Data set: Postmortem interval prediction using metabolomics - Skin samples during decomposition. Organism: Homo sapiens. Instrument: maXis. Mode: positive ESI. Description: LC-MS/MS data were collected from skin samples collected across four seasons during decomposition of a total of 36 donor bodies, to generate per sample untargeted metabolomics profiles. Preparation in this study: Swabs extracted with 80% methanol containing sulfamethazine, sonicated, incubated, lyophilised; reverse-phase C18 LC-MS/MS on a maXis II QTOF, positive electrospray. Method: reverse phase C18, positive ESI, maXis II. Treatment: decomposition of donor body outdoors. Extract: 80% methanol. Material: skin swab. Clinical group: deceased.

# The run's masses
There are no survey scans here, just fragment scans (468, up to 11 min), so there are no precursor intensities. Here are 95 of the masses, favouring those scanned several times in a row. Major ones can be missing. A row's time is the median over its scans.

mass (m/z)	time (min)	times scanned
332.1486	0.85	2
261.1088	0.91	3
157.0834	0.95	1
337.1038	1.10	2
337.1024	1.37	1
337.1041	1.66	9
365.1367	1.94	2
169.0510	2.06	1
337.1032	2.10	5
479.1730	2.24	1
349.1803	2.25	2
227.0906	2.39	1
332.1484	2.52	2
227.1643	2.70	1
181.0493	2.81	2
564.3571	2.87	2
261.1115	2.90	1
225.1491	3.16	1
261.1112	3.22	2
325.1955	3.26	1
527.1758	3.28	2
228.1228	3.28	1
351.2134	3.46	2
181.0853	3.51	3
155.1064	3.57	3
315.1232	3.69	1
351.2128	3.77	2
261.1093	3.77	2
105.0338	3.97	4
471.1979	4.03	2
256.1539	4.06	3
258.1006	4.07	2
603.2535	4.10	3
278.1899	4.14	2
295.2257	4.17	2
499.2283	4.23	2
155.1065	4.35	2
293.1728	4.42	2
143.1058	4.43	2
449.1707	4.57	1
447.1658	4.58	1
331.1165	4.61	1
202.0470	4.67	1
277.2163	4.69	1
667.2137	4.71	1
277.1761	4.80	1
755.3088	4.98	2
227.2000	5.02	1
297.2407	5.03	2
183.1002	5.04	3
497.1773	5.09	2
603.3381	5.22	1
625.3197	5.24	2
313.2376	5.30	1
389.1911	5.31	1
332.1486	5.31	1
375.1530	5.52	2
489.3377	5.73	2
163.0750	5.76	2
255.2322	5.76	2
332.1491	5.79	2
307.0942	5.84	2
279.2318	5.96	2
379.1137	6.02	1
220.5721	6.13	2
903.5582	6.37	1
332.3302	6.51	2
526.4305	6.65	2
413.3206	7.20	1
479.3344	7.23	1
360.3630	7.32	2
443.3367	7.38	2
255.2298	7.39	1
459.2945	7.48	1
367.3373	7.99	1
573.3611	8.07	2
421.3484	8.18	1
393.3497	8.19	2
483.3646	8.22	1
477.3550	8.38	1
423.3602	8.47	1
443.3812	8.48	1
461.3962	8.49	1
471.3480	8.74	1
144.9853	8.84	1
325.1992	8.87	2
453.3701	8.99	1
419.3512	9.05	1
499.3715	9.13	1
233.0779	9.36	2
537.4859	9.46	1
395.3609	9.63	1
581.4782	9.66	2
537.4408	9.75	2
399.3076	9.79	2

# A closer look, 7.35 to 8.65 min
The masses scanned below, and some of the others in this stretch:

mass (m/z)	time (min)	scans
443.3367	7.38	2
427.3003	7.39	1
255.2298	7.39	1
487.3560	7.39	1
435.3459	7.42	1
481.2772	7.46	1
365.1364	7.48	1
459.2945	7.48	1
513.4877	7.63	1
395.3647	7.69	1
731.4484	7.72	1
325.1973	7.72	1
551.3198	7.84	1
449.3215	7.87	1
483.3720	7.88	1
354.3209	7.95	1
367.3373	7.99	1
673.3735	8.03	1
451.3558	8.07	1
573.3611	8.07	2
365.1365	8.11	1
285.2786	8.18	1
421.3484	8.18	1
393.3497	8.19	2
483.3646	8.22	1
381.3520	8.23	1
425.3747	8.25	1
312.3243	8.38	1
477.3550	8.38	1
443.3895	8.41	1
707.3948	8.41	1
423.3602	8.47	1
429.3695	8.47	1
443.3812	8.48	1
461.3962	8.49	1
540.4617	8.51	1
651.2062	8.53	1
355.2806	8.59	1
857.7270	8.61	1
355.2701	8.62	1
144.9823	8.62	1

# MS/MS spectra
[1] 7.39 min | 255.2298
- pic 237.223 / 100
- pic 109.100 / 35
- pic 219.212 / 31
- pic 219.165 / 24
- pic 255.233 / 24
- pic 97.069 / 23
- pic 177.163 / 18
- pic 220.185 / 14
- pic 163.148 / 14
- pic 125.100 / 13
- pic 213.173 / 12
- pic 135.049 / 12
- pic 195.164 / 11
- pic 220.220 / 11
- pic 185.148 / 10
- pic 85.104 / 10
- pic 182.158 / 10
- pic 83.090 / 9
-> Ion C16H31O2+, likely [M+H]+ of C16H30O2; structure open. Confidence 0.82.
Annotated peaks: 109.100: C8H13+ | 177.163: C13H21+ | 219.212: C16H27+ | 237.223: C16H29O+ | 255.233: precursor

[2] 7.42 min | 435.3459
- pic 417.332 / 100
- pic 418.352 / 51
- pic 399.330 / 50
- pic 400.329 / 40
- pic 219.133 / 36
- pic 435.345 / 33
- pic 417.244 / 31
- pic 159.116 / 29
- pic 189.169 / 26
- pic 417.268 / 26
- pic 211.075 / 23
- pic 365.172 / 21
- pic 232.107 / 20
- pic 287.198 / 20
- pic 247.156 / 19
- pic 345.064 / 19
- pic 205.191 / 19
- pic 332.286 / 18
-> Best ion formula, uncertain: C27H47O4+. Much of the strong signal is not assigned to this ion.

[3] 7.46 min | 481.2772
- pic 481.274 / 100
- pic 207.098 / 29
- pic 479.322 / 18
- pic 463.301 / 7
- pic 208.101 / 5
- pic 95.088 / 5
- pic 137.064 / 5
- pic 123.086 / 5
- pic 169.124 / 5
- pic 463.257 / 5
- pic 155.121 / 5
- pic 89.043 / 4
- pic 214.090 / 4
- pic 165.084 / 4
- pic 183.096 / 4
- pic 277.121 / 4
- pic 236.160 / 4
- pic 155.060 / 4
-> Best ion formula, uncertain: C24H42NaO8+. This ion alone may not settle the call.

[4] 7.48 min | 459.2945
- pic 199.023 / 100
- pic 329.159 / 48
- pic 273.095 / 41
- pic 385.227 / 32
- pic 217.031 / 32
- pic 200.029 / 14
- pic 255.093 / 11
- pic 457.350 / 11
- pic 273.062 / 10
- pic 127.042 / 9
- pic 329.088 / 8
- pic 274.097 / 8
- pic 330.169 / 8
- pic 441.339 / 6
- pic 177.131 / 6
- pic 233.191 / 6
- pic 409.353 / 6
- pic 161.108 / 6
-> Best ion formula, uncertain: C24H43O8+. Confidence 0.57.
Ranked candidates for C24H42O8 [M+H]+: tetratert-butyl butane-1,1,4,4-tetracarboxylate, CC(C)(C)OC(=O)C(CCC(C(=O)OC(C)(C)C)C(=O)OC(C)(C)C)C(=O)OC(C)(C)C (6%) | tetrabutyl butane-1,2,2,4-tetracarboxylate, CCCCOC(=O)CCC(CC(=O)OCCCC)(C(=O)OCCCC)C(=O)OCCCC (5%) | tetratert-butyl butane-1,2,3,4-tetracarboxylate, CC(C)(C)OC(=O)CC(C(=O)OC(C)(C)C)C(CC(=O)OC(C)(C)C)C(=O)OC(C)(C)C (5%) | tetrabutyl butane-1,2,3,4-tetracarboxylate, CCCCOC(=O)CC(C(=O)OCCCC)C(CC(=O)OCCCC)C(=O)OCCCC (4%) | other (80%)
Annotated peaks: 199.023: C8H7O6+ | 233.191: C16H25O+ | 273.095: C12H17O7+ | 329.159: C16H25O7+

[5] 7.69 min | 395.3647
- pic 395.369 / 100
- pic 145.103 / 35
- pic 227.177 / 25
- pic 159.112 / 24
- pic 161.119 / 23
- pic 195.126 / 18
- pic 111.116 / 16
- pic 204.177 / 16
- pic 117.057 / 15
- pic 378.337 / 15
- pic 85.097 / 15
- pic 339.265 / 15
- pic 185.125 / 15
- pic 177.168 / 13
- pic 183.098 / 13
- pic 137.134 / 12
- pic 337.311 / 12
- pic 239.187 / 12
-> Best ion formula, uncertain: C29H47+. A better scan would help confirm this. Much of the strong signal is not assigned to this ion.

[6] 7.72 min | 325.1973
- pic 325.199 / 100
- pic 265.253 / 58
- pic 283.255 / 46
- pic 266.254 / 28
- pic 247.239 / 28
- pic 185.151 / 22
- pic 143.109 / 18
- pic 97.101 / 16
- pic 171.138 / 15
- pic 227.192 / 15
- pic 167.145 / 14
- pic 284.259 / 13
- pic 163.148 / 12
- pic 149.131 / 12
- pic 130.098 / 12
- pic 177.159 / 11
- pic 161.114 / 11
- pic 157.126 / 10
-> Low-mass fragments fit 167.145 C11H19O+, 97.101 C7H13+.

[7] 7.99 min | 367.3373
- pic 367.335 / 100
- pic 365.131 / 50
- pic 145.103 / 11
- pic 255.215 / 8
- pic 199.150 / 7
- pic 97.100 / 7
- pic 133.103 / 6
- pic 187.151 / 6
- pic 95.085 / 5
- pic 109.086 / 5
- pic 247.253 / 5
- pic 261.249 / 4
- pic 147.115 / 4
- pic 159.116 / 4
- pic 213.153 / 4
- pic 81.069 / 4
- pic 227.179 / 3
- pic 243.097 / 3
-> Best ion formula, uncertain: C27H43+. A better scan would help confirm this.

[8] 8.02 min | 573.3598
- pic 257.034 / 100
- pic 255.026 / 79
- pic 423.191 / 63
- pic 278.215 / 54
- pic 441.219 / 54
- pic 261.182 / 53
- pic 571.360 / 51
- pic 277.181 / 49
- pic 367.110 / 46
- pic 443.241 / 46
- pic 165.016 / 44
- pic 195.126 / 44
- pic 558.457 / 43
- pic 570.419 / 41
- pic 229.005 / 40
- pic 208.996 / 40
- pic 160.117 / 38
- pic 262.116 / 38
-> Best ion formula, uncertain: C30H53O10+. A better scan would help confirm this. Much of the strong signal is not assigned to this ion.

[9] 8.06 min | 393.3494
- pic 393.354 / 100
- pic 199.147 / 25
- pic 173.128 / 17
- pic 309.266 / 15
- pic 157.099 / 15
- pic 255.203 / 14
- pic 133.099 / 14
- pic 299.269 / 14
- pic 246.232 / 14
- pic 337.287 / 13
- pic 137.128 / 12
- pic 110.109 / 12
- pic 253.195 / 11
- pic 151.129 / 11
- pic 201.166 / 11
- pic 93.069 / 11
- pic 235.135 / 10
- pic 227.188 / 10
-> Best ion formula, uncertain: C29H45+. A better scan would help confirm this.

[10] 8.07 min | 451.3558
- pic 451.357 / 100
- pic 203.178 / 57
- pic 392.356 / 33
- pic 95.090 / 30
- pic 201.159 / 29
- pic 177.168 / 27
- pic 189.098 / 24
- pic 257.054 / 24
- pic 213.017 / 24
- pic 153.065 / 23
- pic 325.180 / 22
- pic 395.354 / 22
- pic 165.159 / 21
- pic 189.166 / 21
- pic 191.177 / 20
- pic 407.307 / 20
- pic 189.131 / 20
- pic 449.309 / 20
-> Composition C31H47O2+; not identified further. A better scan would help confirm this. Much of the strong signal is not assigned to this ion.

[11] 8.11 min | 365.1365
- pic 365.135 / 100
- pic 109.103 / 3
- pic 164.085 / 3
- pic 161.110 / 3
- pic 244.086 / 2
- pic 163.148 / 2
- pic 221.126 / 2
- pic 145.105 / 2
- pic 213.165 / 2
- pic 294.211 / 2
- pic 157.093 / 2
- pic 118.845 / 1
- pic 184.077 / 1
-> Best ion formula, uncertain: C20H22NaO5+. This ion alone may not settle the call.

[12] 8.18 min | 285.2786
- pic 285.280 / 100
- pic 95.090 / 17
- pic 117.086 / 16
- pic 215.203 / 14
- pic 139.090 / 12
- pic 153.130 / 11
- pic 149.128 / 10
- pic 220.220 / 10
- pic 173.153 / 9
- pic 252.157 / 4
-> Best ion formula, uncertain: C18H37O2+. A better scan would help confirm this.

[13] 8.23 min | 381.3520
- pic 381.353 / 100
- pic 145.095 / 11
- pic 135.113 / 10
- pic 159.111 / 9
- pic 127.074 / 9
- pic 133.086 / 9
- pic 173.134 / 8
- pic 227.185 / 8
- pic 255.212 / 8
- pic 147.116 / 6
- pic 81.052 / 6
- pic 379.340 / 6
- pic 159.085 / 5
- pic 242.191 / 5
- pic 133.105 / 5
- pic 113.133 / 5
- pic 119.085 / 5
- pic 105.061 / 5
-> Best ion formula, uncertain: C28H45+. A better scan would help confirm this.

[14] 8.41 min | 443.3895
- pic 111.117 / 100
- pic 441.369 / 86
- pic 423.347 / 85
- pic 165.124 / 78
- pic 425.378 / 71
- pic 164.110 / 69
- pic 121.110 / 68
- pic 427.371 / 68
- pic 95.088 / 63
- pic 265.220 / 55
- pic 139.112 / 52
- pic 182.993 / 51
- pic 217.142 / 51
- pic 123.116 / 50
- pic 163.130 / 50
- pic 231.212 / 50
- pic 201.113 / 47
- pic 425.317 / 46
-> Best ion formula, uncertain: C30H51O2+. A better scan would help confirm this. Much of the strong signal is not assigned to this ion.

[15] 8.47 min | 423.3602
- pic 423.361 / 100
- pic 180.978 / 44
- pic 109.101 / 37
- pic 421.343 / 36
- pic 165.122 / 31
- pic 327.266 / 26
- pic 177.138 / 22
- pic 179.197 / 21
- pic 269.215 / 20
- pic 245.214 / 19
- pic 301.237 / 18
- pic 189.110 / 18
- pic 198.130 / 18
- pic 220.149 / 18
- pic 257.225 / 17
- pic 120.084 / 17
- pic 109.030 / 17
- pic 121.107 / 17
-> Best ion formula, uncertain: C30H47O+. A better scan would help confirm this. Much of the strong signal is not assigned to this ion.

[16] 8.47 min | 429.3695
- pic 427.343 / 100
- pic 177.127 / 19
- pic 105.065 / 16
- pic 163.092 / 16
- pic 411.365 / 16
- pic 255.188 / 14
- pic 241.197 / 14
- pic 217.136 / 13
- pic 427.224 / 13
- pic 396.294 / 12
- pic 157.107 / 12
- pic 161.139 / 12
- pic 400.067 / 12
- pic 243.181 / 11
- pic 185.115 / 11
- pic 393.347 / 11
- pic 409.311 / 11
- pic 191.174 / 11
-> Best ion formula, uncertain: C29H49O2+. A better scan would help confirm this. Much of the strong signal is not assigned to this ion.

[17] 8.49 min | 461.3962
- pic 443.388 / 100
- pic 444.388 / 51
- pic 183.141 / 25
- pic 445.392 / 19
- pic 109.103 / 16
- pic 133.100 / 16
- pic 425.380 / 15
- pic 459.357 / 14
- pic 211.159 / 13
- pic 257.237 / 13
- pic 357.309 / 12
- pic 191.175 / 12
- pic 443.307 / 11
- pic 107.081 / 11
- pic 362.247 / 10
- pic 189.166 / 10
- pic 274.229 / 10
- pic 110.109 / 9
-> Best ion formula, uncertain: C30H53O3+. Much of the strong signal is not assigned to this ion.

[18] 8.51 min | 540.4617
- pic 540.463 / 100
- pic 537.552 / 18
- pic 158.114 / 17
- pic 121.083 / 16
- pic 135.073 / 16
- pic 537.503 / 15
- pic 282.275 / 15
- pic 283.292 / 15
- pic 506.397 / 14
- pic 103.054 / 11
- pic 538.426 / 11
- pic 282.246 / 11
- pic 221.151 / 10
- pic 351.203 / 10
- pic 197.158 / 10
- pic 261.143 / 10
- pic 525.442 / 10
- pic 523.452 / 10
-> Best ion formula, uncertain: C32H62NO5+. Much of the strong signal is not assigned to this ion.

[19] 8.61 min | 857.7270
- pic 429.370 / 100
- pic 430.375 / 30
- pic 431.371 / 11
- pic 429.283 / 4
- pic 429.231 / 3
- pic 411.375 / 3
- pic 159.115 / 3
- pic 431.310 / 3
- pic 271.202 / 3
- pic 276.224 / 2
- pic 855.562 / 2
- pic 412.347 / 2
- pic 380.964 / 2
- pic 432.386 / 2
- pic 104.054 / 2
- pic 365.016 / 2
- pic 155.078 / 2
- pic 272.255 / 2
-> Best ion formula, uncertain: C58H97O4+. This ion alone may not settle the call. Confidence 0.79.
Annotated peaks: 429.283: C30H37O2+ | 429.370: C29H49O2+

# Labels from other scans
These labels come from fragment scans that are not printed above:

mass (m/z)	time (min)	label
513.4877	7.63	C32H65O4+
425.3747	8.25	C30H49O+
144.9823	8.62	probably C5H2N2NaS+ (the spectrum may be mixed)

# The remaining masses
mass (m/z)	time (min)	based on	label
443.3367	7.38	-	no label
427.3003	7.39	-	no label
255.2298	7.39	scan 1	probably C16H30O2 [M+H]+
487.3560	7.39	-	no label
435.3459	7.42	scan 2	tentatively C27H47O4+ (the spectrum may be mixed)
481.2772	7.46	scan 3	tentatively C24H42NaO8+
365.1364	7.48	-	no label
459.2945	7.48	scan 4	tentatively C24H43O8+
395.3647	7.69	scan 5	tentatively C29H47+ (the spectrum may be mixed)
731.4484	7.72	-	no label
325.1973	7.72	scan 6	no label
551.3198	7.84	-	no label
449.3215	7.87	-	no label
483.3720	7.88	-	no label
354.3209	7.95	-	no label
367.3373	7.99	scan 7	tentatively C27H43+
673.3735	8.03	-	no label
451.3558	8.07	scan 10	probably C31H47O2+ (the spectrum may be mixed)
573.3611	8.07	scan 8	tentatively C30H53O10+ (the spectrum may be mixed)
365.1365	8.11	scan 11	tentatively C20H22NaO5+
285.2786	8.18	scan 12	tentatively C18H37O2+
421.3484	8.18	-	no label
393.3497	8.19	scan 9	tentatively C29H45+
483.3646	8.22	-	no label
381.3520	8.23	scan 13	tentatively C28H45+
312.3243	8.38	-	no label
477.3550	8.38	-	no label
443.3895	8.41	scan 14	tentatively C30H51O2+ (the spectrum may be mixed)
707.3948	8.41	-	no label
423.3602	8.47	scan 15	tentatively C30H47O+ (the spectrum may be mixed)
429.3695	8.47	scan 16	tentatively C29H49O2+ (the spectrum may be mixed)
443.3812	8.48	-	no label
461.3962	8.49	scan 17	tentatively C30H53O3+ (the spectrum may be mixed)
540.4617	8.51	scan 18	tentatively C32H62NO5+ (the spectrum may be mixed)
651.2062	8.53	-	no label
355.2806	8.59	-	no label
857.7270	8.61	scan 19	tentatively C58H97O4+
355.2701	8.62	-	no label